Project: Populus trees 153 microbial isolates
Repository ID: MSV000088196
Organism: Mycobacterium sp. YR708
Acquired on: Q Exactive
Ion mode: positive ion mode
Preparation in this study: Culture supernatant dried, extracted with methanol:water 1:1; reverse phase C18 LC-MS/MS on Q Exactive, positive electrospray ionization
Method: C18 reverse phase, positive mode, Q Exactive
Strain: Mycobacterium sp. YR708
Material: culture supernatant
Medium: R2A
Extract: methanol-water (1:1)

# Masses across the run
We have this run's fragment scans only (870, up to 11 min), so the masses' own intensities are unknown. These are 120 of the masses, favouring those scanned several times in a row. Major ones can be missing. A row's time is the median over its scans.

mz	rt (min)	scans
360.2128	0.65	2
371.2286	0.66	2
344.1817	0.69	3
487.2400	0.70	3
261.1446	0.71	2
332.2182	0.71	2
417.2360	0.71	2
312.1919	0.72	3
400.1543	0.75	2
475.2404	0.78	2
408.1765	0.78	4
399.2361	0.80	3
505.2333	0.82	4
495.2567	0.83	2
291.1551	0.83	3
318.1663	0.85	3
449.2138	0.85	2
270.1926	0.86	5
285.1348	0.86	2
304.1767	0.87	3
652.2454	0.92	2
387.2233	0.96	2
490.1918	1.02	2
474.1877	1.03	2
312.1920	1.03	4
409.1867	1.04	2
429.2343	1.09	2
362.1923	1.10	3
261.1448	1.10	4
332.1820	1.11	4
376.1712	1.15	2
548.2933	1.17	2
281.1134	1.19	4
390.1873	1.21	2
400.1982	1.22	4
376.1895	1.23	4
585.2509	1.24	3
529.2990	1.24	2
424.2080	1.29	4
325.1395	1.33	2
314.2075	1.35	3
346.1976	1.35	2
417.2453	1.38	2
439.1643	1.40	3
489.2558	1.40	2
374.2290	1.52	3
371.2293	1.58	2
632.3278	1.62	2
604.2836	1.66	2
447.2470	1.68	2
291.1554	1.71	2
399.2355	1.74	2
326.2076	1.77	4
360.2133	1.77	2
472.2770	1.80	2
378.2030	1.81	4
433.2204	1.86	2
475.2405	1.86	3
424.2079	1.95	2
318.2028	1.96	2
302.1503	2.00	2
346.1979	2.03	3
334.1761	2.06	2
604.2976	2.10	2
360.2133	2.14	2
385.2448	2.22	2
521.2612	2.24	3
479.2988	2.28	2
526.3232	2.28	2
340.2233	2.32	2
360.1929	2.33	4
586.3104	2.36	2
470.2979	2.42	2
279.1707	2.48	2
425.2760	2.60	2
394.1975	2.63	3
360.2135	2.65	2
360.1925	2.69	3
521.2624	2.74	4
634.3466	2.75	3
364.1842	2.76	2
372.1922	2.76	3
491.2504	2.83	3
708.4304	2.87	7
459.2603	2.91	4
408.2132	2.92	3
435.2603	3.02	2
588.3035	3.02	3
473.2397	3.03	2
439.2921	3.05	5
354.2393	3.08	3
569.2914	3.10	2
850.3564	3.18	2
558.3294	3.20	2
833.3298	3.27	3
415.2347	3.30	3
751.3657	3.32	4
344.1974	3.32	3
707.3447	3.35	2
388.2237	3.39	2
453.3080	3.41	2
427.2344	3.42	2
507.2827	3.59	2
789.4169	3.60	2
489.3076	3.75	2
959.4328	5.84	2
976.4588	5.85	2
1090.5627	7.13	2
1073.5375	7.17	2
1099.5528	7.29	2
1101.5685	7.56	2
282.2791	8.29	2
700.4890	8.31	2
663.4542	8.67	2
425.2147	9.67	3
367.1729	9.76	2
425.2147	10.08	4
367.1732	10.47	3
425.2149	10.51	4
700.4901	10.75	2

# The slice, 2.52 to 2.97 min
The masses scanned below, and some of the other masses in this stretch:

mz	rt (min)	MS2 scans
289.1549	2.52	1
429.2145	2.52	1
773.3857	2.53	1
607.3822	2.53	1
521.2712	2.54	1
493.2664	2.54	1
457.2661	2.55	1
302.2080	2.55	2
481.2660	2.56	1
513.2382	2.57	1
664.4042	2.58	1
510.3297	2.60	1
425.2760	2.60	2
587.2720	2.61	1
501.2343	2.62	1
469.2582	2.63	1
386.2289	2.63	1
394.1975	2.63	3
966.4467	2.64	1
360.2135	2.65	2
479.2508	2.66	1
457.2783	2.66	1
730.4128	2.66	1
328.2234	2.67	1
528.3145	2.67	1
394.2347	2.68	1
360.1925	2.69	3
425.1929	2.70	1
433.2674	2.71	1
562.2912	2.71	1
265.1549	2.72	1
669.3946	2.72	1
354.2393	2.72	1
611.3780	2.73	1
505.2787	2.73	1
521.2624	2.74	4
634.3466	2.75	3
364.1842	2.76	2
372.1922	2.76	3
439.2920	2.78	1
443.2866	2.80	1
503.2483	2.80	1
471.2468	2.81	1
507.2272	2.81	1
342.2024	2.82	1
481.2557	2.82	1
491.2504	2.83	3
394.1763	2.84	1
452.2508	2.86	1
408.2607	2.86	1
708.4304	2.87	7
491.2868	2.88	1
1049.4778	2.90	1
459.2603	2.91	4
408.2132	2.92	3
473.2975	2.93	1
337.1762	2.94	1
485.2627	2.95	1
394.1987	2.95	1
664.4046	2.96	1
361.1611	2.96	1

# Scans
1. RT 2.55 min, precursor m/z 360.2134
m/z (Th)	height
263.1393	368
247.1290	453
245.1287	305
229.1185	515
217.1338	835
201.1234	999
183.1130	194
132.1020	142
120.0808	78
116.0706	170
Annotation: [M+H]+ of C16H29N3O6; a weak lead is Leu-Asp-Ile, CCC(C)C(NC(=O)C(CC(=O)O)NC(=O)C(N)CC(C)C)C(=O)O or something close to it.
Peak formulas, by exact mass:
- 263.1393 C14H19N2O3+
- 247.1290 C10H19N2O5+
- 245.1287 C14H17N2O2+
- 229.1185 C10H17N2O4+
- 217.1338 C13H17N2O+
- 201.1234 C9H17N2O3+
- 183.1130 C9H15N2O2+
- 132.1020 C6H14NO2+
- 116.0706 C5H10NO2+

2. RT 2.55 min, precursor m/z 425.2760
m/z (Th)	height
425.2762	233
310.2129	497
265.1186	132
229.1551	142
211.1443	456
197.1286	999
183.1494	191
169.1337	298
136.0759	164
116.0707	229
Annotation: Ion C21H37N4O5+, likely [M+H]+ of C21H36N4O5; structure open.
Peak formulas, by exact mass:
- 425.2762 C21H37N4O5+ precursor
- 310.2129 C16H28N3O3+
- 265.1186 C13H17N2O4+
- 229.1551 C11H21N2O3+
- 211.1443 C11H19N2O2+
- 197.1286 C10H17N2O2+
- 183.1494 C10H19N2O+
- 169.1337 C9H17N2O+
- 136.0759 C8H10NO+
- 116.0707 C5H10NO2+

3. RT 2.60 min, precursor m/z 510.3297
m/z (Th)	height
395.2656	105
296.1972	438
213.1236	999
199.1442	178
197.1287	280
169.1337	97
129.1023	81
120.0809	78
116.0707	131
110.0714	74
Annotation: Ion C25H44N5O6+, likely [M+H]+ of C25H43N5O6; structure open.
Possible structures for C25H43N5O6 [M+H]+ (probability):
- CC(C)C(N)C(=O)NC(C(=O)NC(C(=O)N1CCCC1C(=O)N1CCCC1C(=O)O)C(C)C)C(C)C 0.49
- CC(C)C(N)C(=O)NC(C(=O)N1CCCC1C(=O)NC(C(=O)N1CCCC1C(=O)O)C(C)C)C(C)C 0.03
- none of these 0.48
Peak formulas, by exact mass:
- 395.2656 C20H35N4O4+
- 296.1972 C15H26N3O3+
- 213.1236 C10H17N2O3+
- 199.1442 C10H19N2O2+
- 197.1287 C10H17N2O2+
- 169.1337 C9H17N2O+
- 116.0707 C5H10NO2+
- 110.0714 C5H8N3+

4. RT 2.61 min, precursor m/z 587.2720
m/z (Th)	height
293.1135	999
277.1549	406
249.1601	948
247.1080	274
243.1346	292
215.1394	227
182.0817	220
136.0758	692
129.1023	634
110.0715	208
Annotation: Ion C29H39N4O9+, likely [M+H]+ of C29H38N4O9; structure open. Class: Polypeptides.
Peak formulas, by exact mass:
- 293.1135 C14H17N2O5+
- 277.1549 C15H21N2O3+
- 249.1601 C14H21N2O2+
- 247.1080 C13H15N2O3+
- 243.1346 C11H19N2O4+
- 215.1394 C10H19N2O3+
- 182.0817 C9H12NO3+
- 136.0758 C8H10NO+
- 110.0715 C5H8N3+

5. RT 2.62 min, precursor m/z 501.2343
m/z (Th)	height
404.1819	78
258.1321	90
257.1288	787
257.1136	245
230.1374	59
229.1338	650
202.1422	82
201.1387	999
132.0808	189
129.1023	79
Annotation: Ion C23H34N4NaO7+, likely [M+Na]+ of C23H34N4O7; structure open. Another ion of the same compound would help confirm this.
Peak formulas, by exact mass:
- 404.1819 C20H26N3O6+ (C3H8NNaO lost)
- 257.1288 C15H17N2O2+
- 257.1136 C11H17N2O5+
- 229.1338 C14H17N2O+
- 201.1387 C13H17N2+
- 132.0808 C9H10N+

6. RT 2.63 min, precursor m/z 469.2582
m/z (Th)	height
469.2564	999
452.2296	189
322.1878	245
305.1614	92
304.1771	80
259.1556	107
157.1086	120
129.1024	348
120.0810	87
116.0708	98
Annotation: [M+H]+ of C24H32N6O4; a weak lead is Arg-Phe-Phe, NC(N)=NCCCC(N)C(=O)NC(Cc1ccccc1)C(=O)NC(Cc1ccccc1)C(=O)O or something close to it. Class: Polypeptides.
Possible structures for C24H32N6O4 [M+H]+ (probability):
- Arg-Phe-Phe, NC(N)=NCCCC(N)C(=O)NC(Cc1ccccc1)C(=O)NC(Cc1ccccc1)C(=O)O 0.39
- Phe-Arg-Phe, NC(N)=NCCCC(NC(=O)C(N)Cc1ccccc1)C(=O)NC(Cc1ccccc1)C(=O)O 0.05
- none of these 0.56
Peak formulas, by exact mass:
- 469.2564 C24H33N6O4+ precursor
- 452.2296 C24H30N5O4+ (NH3 lost)
- 322.1878 C15H24N5O3+
- 305.1614 C15H21N4O3+
- 304.1771 C15H22N5O2+
- 259.1556 C14H19N4O+
- 157.1086 C6H13N4O+
- 116.0708 C5H10NO2+

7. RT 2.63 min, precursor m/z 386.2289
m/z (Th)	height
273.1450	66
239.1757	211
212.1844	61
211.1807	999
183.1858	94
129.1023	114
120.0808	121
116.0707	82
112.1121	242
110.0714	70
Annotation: Best formula C18H31N3O6 as [M+H]+; not identified further.
Peak formulas, by exact mass:
- 273.1450 C12H21N2O5+
- 239.1757 C13H23N2O2+
- 211.1807 C12H23N2O+
- 183.1858 C11H23N2+
- 116.0707 C5H10NO2+
- 112.1121 C7H14N+
- 110.0714 C5H8N3+

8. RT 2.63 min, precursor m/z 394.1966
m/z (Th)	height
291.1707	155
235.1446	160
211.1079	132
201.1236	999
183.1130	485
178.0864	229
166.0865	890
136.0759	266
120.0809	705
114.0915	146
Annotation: Ion C19H28N3O6+, likely [M+H]+ of C19H27N3O6; structure open. Class: Polypeptides.
Peak formulas, by exact mass:
- 291.1707 C16H23N2O3+
- 235.1446 C13H19N2O2+
- 211.1079 C10H15N2O3+
- 201.1236 C9H17N2O3+
- 183.1130 C9H15N2O2+
- 178.0864 C10H12NO2+
- 166.0865 C9H12NO2+
- 136.0759 C8H10NO+
- 114.0915 C6H12NO+

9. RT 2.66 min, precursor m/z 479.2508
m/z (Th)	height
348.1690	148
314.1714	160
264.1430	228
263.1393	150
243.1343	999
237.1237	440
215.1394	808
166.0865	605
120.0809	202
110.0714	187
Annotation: Elutes with scan 5, and together they fit one molecule, C23H34N4O7, as [M+Na]+ there and [M+H]+ here. That would make the ion C23H35N4O7+.
Peak formulas, by exact mass:
- 348.1690 C18H24N2O5+•
- 314.1714 C14H24N3O5+
- 263.1393 C14H19N2O3+
- 243.1343 C11H19N2O4+
- 237.1237 C12H17N2O3+
- 215.1394 C10H19N2O3+
- 166.0865 C9H12NO2+
- 110.0714 C5H8N3+

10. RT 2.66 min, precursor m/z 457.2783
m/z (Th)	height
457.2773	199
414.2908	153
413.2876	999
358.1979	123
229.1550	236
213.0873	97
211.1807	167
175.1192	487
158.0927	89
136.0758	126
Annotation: Neutral losses: CO2 to 413.2876. Small ions: 158.0927 C6H12N3O2+, 136.0758 C8H10NO+.

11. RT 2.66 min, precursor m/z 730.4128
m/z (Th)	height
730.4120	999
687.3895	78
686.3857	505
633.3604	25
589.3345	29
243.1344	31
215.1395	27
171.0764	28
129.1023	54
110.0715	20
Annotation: Likely CC(C)C(NC(=O)C(NC(=O)C1CCCN1C(=O)C(N)C(C)O)C(C)C)C(=O)NC(C(=O)N1CCCC1C(=O)N1CCCC1C(=O)O)C(C)C or a close isomer (C34H57N7O9, [M+Na]+). Class: Polypeptides. Another ion of the same compound would help confirm this.
Peak formulas, by exact mass:
- 730.4120 C34H57N7NaO9+ precursor
- 243.1344 C11H19N2O4+
- 215.1395 C10H19N2O3+
- 171.0764 C7H11N2O3+
- 110.0715 C5H8N3+

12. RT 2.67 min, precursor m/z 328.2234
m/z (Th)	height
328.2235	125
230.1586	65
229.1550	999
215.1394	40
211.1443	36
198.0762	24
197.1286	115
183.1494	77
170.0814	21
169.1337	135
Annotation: [M+H]+ of C16H29N3O4; a weak lead is Diprotin B, CC(C)CC(NC(=O)C1CCCN1C(=O)C(N)C(C)C)C(=O)O or something close to it. Class: Carboxylic acids and derivatives.
Possible structures for C16H29N3O4 [M+H]+ (probability):
- Diprotin B, CC(C)CC(NC(=O)C1CCCN1C(=O)C(N)C(C)C)C(=O)O 0.31
- CCC(C)C(NC(=O)C1CCCN1C(=O)C(N)C(C)C)C(=O)O 0.31
- none of these 0.38
Peak formulas, by exact mass:
- 328.2235 C16H30N3O4+ precursor
- 229.1550 C11H21N2O3+ (C5H9NO lost)
- 197.1286 C10H17N2O2+
- 183.1494 C10H19N2O+
- 169.1337 C9H17N2O+

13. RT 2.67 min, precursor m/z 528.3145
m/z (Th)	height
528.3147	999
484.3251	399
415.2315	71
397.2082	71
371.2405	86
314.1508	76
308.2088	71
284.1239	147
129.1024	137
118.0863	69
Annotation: Neutral losses: CO2 to 484.3251. Small ions: 118.0863 C5H12NO2+.

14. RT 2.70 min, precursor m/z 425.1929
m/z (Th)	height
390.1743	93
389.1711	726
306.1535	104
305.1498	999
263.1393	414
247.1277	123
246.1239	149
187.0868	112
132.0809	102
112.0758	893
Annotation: Ion C20H29N2O8+, likely [M+H]+ of C20H28N2O8; structure open. Class: Carboxylic acids and derivatives.
Peak formulas, by exact mass:
- 389.1711 C20H25N2O6+ (2 H2O lost)
- 305.1498 C16H21N2O4+
- 263.1393 C14H19N2O3+
- 187.0868 C11H11N2O+
- 132.0809 C9H10N+
- 112.0758 C6H10NO+

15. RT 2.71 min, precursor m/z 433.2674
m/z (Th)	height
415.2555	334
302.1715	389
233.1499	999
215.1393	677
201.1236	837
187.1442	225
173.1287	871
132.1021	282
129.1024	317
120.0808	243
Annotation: Ion C19H37N4O7+, likely [M+H]+ of C19H36N4O7; structure open.
Peak formulas, by exact mass:
- 415.2555 C19H35N4O6+ (H2O lost)
- 302.1715 C13H24N3O5+
- 233.1499 C10H21N2O4+
- 215.1393 C10H19N2O3+
- 201.1236 C9H17N2O3+
- 187.1442 C9H19N2O2+
- 173.1287 C8H17N2O2+
- 132.1021 C6H14NO2+

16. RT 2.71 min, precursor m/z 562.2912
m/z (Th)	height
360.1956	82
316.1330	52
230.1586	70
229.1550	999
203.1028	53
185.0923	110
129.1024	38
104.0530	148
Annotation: Ion C24H44N5O8S+, likely [M+H]+ of C24H43N5O8S; structure open.
Peak formulas, by exact mass:
- 360.1956 C16H30N3O4S+
- 316.1330 C13H22N3O4S+
- 229.1550 C11H21N2O3+
- 203.1028 C8H15N2O4+
- 185.0923 C8H13N2O3+
- 104.0530 C4H10NS+

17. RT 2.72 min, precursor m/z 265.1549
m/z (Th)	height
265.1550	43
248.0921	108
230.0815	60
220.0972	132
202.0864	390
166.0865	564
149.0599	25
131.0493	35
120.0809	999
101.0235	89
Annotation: Composition C14H21N2O3+; not identified further. May be an in-source fragment.
Peak formulas, by exact mass:
- 265.1550 C14H21N2O3+ precursor
- 220.0972 C12H14NO3+ (C2H7N lost)
- 202.0864 C12H12NO2+
- 166.0865 C9H12NO2+ (C5H9NO lost)
- 101.0235 C4H5O3+

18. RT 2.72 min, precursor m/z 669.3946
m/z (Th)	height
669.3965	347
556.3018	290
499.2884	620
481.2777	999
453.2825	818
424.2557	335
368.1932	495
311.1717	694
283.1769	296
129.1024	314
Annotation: Ion C30H53N8O9+, likely [M+H]+ of C30H52N8O9; structure open. Class: Polypeptides.
Peak formulas, by exact mass:
- 669.3965 C30H53N8O9+ precursor
- 556.3018 C28H40N6O6+•
- 499.2884 C22H39N6O7+
- 481.2777 C22H37N6O6+
- 311.1717 C14H23N4O4+
- 283.1769 C13H23N4O3+

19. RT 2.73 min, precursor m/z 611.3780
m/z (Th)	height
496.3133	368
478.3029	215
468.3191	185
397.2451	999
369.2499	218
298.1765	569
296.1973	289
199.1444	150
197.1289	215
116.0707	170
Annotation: Ion C29H51N6O8+, likely [M+H]+ of C29H50N6O8; structure open. Class: Polypeptides.
Possible structures for C29H50N6O8 [M+H]+ (probability):
- CC(C)C(NC(=O)C(NC(=O)C1CCCN1C(=O)C(N)C(C)O)C(C)C)C(=O)NC(C(=O)N1CCCC1C(=O)O)C(C)C (in silico) 0.19
- none of these 0.81
Peak formulas, by exact mass:
- 496.3133 C24H42N5O6+
- 478.3029 C24H40N5O5+
- 468.3191 C23H42N5O5+
- 397.2451 C19H33N4O5+
- 298.1765 C14H24N3O4+
- 296.1973 C15H26N3O3+
- 199.1444 C10H19N2O2+
- 197.1289 C10H17N2O2+
- 116.0707 C5H10NO2+

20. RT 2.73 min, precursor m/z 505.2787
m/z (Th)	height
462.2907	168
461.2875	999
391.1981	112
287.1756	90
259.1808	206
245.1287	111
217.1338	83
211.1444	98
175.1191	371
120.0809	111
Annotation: Tentative composition C24H37N6O6+.
Peak formulas, by exact mass:
- 461.2875 C23H37N6O4+ (CO2 lost)
- 391.1981 C19H27N4O5+
- 287.1756 C17H23N2O2+
- 259.1808 C16H23N2O+
- 245.1287 C14H17N2O2+
- 217.1338 C13H17N2O+
- 211.1444 C11H19N2O2+
- 175.1191 C6H15N4O2+

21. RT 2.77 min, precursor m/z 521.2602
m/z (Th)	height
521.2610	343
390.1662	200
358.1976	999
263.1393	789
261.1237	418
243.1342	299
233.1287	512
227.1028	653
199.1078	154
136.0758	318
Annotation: Ion C25H37N4O8+, likely [M+H]+ of C25H36N4O8; structure open.
Peak formulas, by exact mass:
- 521.2610 C25H37N4O8+ precursor
- 390.1662 C19H24N3O6+
- 358.1976 C16H28N3O6+
- 263.1393 C14H19N2O3+
- 261.1237 C14H17N2O3+
- 243.1342 C11H19N2O4+
- 233.1287 C13H17N2O2+
- 227.1028 C10H15N2O4+
- 199.1078 C9H15N2O3+
- 136.0758 C8H10NO+

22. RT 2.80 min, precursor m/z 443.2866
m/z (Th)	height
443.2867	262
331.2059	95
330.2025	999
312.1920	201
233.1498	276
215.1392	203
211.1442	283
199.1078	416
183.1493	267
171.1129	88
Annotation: Ion C21H39N4O6+, likely [M+H]+ of C21H38N4O6; structure open. Class: Polypeptides.
Peak formulas, by exact mass:
- 443.2867 C21H39N4O6+ precursor
- 330.2025 C15H28N3O5+
- 312.1920 C15H26N3O4+
- 233.1498 C10H21N2O4+
- 215.1392 C10H19N2O3+
- 211.1442 C11H19N2O2+
- 199.1078 C9H15N2O3+
- 183.1493 C10H19N2O+
- 171.1129 C8H15N2O2+

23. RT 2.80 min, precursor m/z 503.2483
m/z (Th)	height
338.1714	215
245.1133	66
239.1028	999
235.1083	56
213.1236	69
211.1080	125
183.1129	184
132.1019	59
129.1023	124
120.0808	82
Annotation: Tentative composition C25H35N4O7+.
Peak formulas, by exact mass:
- 338.1714 C16H24N3O5+
- 245.1133 C10H17N2O5+
- 239.1028 C11H15N2O4+
- 235.1083 C12H15N2O3+
- 213.1236 C10H17N2O3+
- 211.1080 C10H15N2O3+
- 183.1129 C9H15N2O2+
- 132.1019 C6H14NO2+

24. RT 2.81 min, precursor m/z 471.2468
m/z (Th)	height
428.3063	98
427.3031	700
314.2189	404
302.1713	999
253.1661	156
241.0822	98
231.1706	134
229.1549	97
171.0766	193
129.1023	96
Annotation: Tentative composition C21H35N4O8+. A better scan would help confirm this.
Peak formulas, by exact mass:
- 302.1713 C13H24N3O5+
- 253.1661 C12H21N4O2+
- 241.0822 C10H13N2O5+
- 231.1706 C11H23N2O3+
- 229.1549 C11H21N2O3+
- 171.0766 C7H11N2O3+

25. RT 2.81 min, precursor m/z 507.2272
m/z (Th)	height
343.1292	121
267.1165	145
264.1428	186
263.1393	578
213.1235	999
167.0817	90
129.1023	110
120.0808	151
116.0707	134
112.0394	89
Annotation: Ion C24H35N4O6S+, likely [M+H]+ of C24H34N4O6S; structure open. Class: Polypeptides.
Peak formulas, by exact mass:
- 343.1292 C18H19N2O5+
- 263.1393 C14H19N2O3+
- 213.1235 C10H17N2O3+
- 167.0817 C8H11N2O2+
- 116.0707 C5H10NO2+
- 112.0394 C5H6NO2+

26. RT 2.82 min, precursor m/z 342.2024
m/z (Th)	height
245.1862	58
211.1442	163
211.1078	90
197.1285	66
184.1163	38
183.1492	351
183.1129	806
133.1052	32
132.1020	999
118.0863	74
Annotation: Ion C16H28N3O5+, likely [M+H]+ of C16H27N3O5; structure open.
Peak formulas, by exact mass:
- 245.1862 C12H25N2O3+ (C4H3NO2 lost)
- 211.1442 C11H19N2O2+
- 211.1078 C10H15N2O3+
- 197.1285 C10H17N2O2+
- 183.1492 C10H19N2O+
- 183.1129 C9H15N2O2+
- 132.1020 C6H14NO2+
- 118.0863 C5H12NO2+

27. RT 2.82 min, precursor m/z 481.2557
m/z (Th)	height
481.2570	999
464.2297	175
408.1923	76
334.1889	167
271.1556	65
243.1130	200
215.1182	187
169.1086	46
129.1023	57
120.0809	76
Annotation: Tentative composition C25H33N6O4+.
Peak formulas, by exact mass:
- 481.2570 C25H33N6O4+ precursor
- 464.2297 C25H30N5O4+ (NH3 lost)
- 408.1923 C23H26N3O4+ (C2H7N3 lost)
- 271.1556 C15H19N4O+
- 243.1130 C14H15N2O2+
- 215.1182 C13H15N2O+
- 169.1086 C7H13N4O+

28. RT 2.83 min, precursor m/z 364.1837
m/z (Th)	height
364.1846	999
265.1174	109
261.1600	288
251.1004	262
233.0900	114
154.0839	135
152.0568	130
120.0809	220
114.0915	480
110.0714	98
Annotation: Comes out with scan 26, and the two masses fit one molecule, C16H27N3O5, as [M+H]+ there and [M+Na]+ here. That would make the ion C16H27N3NaO5+.
Peak formulas, by exact mass:
- 364.1846 C16H27N3NaO5+ precursor
- 261.1600 C15H21N2O2+
- 251.1004 C10H16N2NaO4+
- 233.0900 C10H14N2NaO3+
- 154.0839 C6H13NNaO2+
- 114.0915 C6H12NO+
- 110.0714 C5H8N3+

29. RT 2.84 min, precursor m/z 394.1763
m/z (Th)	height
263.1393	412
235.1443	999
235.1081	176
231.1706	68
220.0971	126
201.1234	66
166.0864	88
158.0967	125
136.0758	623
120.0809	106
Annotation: Ion C22H24N3O4+, likely [M+H]+ of C22H23N3O4; structure open. A better scan would help confirm this.
Possible structures for C22H23N3O4 [M+H]+ (probability):
- CC1NC(C(=O)NC(Cc2ccc(O)cc2)C(=O)O)Cc2c1[nH]c1ccccc21 (in silico) 0.15
- none of these 0.85
Peak formulas, by exact mass:
- 263.1393 C14H19N2O3+
- 235.1443 C13H19N2O2+
- 235.1081 C12H15N2O3+
- 220.0971 C12H14NO3+
- 201.1234 C9H17N2O3+
- 166.0864 C9H12NO2+
- 158.0967 C11H12N+
- 136.0758 C8H10NO+

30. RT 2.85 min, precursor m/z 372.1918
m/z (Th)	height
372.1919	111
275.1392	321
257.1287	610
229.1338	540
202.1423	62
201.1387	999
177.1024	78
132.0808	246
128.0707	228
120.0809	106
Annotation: Ion C20H26N3O4+, likely [M+H]+ of C20H25N3O4; structure open. Class: Carboxylic acids and derivatives.
Peak formulas, by exact mass:
- 372.1919 C20H26N3O4+ precursor
- 275.1392 C15H19N2O3+ (C5H7NO lost)
- 257.1287 C15H17N2O2+
- 229.1338 C14H17N2O+
- 201.1387 C13H17N2+
- 177.1024 C10H13N2O+
- 132.0808 C9H10N+
- 128.0707 C6H10NO2+

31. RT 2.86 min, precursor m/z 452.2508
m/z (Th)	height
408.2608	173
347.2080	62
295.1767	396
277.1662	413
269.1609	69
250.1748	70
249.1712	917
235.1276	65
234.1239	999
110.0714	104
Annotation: Tentative composition C21H34N5O6+.
Peak formulas, by exact mass:
- 408.2608 C20H34N5O4+ (CO2 lost)
- 347.2080 C18H27N4O3+
- 295.1767 C14H23N4O3+
- 277.1662 C14H21N4O2+
- 269.1609 C12H21N4O3+
- 249.1712 C13H21N4O+
- 234.1239 C12H16N3O2+
- 110.0714 C5H8N3+

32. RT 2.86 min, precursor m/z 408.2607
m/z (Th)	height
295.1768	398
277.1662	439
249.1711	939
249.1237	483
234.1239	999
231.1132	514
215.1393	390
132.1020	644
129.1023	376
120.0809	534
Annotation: Ion C20H34N5O4+, likely [M+H]+ of C20H33N5O4; structure open. A better scan would help confirm this.
Peak formulas, by exact mass:
- 295.1768 C14H23N4O3+
- 277.1662 C14H21N4O2+
- 249.1711 C13H21N4O+
- 249.1237 C13H17N2O3+
- 234.1239 C12H16N3O2+
- 231.1132 C13H15N2O2+
- 215.1393 C10H19N2O3+
- 132.1020 C6H14NO2+

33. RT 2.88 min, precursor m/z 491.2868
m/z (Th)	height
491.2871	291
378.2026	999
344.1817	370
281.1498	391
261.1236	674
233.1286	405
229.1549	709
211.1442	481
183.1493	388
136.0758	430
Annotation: Ion C25H39N4O6+, likely [M+H]+ of C25H38N4O6; structure open.
Peak formulas, by exact mass:
- 491.2871 C25H39N4O6+ precursor
- 378.2026 C19H28N3O5+
- 344.1817 C15H26N3O6+
- 281.1498 C14H21N2O4+
- 261.1236 C14H17N2O3+
- 233.1286 C13H17N2O2+
- 229.1549 C11H21N2O3+
- 211.1442 C11H19N2O2+
- 183.1493 C10H19N2O+
- 136.0758 C8H10NO+

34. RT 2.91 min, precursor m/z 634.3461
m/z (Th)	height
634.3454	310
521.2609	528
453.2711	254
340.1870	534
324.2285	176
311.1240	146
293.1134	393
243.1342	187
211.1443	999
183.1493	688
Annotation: Ion C31H48N5O9+, likely [M+H]+ of C31H47N5O9; structure open. Class: Polypeptides.
Peak formulas, by exact mass:
- 634.3454 C31H48N5O9+ precursor
- 521.2609 C25H37N4O8+
- 453.2711 C22H37N4O6+
- 340.1870 C16H26N3O5+
- 324.2285 C17H30N3O3+
- 311.1240 C14H19N2O6+
- 293.1134 C14H17N2O5+
- 243.1342 C11H19N2O4+
- 211.1443 C11H19N2O2+
- 183.1493 C10H19N2O+

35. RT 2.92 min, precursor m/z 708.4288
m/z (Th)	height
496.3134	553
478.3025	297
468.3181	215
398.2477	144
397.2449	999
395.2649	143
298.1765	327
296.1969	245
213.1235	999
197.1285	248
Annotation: Likely CC(C)C(NC(=O)C(NC(=O)C1CCCN1C(=O)C(N)C(C)O)C(C)C)C(=O)NC(C(=O)N1CCCC1C(=O)N1CCCC1C(=O)O)C(C)C or a close isomer (C34H57N7O9, [M+H]+).
Peak formulas, by exact mass:
- 496.3134 C24H42N5O6+
- 298.1765 C14H24N3O4+
- 296.1969 C15H26N3O3+
- 213.1235 C10H17N2O3+
- 197.1285 C10H17N2O2+

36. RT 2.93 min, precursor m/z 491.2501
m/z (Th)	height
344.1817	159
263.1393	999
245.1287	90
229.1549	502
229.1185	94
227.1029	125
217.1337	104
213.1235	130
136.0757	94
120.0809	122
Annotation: [M+H]+ of C24H34N4O7; a weak lead is CCC(C)C(NC(=O)C(N)CC(=O)O)C(=O)N1CCCC1C(=O)NC(Cc1ccccc1)C(=O)O or something close to it.
Peak formulas, by exact mass:
- 344.1817 C15H26N3O6+
- 263.1393 C14H19N2O3+
- 245.1287 C14H17N2O2+
- 229.1549 C11H21N2O3+
- 229.1185 C10H17N2O4+
- 227.1029 C10H15N2O4+
- 217.1337 C13H17N2O+
- 213.1235 C10H17N2O3+
- 136.0757 C8H10NO+

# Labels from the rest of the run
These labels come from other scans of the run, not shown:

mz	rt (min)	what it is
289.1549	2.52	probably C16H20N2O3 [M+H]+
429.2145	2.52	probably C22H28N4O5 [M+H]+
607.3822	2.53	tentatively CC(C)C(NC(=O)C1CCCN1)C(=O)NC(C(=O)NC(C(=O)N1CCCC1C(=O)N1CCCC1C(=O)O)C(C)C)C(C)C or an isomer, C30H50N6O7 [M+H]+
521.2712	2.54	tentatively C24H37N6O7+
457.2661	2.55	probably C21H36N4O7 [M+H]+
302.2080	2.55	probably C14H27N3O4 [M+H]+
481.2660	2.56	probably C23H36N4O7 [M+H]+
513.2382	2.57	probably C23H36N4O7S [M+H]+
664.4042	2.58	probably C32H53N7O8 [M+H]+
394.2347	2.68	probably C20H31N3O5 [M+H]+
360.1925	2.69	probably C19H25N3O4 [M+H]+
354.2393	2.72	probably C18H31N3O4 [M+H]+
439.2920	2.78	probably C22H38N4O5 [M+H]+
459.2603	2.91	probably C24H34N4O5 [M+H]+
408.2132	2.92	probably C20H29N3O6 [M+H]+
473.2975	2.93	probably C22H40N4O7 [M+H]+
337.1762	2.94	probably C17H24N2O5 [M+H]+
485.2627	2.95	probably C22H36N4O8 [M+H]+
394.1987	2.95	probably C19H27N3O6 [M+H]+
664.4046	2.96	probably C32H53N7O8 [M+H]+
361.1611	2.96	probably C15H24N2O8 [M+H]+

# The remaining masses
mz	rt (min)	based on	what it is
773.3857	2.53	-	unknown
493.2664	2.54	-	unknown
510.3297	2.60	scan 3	probably C25H43N5O6 [M+H]+
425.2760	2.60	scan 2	probably C21H36N4O5 [M+H]+
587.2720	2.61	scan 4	probably C29H38N4O9 [M+H]+
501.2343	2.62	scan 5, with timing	probably [M+Na]+ of the molecule that gives 479.2508 (C23H34N4O7)
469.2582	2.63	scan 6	tentatively Arg-Phe-Phe or an isomer, C24H32N6O4 [M+H]+
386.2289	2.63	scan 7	probably C18H31N3O6 [M+H]+
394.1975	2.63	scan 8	probably C19H27N3O6 [M+H]+
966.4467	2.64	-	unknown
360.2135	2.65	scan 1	tentatively Leu-Asp-Ile or an isomer, C16H29N3O6 [M+H]+
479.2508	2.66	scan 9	probably C23H34N4O7 [M+H]+
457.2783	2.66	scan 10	unknown
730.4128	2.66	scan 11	likely CC(C)C(NC(=O)C(NC(=O)C1CCCN1C(=O)C(N)C(C)O)C(C)C)C(=O)NC(C(=O)N1CCCC1C(=O)N1CCCC1C(=O)O)C(C)C or an isomer, C34H57N7O9 [M+Na]+
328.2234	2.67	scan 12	tentatively Diprotin B or an isomer, C16H29N3O4 [M+H]+
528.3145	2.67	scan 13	unknown
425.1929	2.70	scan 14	probably C20H28N2O8 [M+H]+
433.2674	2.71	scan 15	probably C19H36N4O7 [M+H]+
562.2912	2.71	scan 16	probably C24H43N5O8S [M+H]+
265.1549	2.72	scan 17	C14H21N2O3+
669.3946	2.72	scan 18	probably C30H52N8O9 [M+H]+
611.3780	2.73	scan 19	probably C29H50N6O8 [M+H]+
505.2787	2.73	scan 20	tentatively C24H37N6O6+
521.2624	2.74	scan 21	probably C25H36N4O8 [M+H]+
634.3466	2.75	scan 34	probably C31H47N5O9 [M+H]+
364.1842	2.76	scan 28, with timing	probably [M+Na]+ of the molecule that gives 342.2024 (C16H27N3O5)
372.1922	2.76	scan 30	probably C20H25N3O4 [M+H]+
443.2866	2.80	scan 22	probably C21H38N4O6 [M+H]+
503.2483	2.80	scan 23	tentatively C25H35N4O7+
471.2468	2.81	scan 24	tentatively C21H35N4O8+
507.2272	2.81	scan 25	probably C24H34N4O6S [M+H]+
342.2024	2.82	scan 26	probably C16H27N3O5 [M+H]+
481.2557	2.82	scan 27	tentatively C25H33N6O4+
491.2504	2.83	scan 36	tentatively CCC(C)C(NC(=O)C(N)CC(=O)O)C(=O)N1CCCC1C(=O)NC(Cc1ccccc1)C(=O)O or an isomer, C24H34N4O7 [M+H]+
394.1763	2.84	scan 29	probably C22H23N3O4 [M+H]+
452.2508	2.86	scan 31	tentatively C21H34N5O6+
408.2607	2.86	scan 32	probably C20H33N5O4 [M+H]+
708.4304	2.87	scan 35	likely CC(C)C(NC(=O)C(NC(=O)C1CCCN1C(=O)C(N)C(C)O)C(C)C)C(=O)NC(C(=O)N1CCCC1C(=O)N1CCCC1C(=O)O)C(C)C or an isomer, C34H57N7O9 [M+H]+
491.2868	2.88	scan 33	probably C25H38N4O6 [M+H]+
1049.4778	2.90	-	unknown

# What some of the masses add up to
- At 2.66 min, 2 masses probably come from one molecule, C23H34N4O7: 479.2508 [M+H]+ and 501.2343 [M+Na]+.
- At 2.82 min, 2 masses probably come from one molecule, C16H27N3O5: 342.2024 [M+H]+ and 364.1842 [M+Na]+.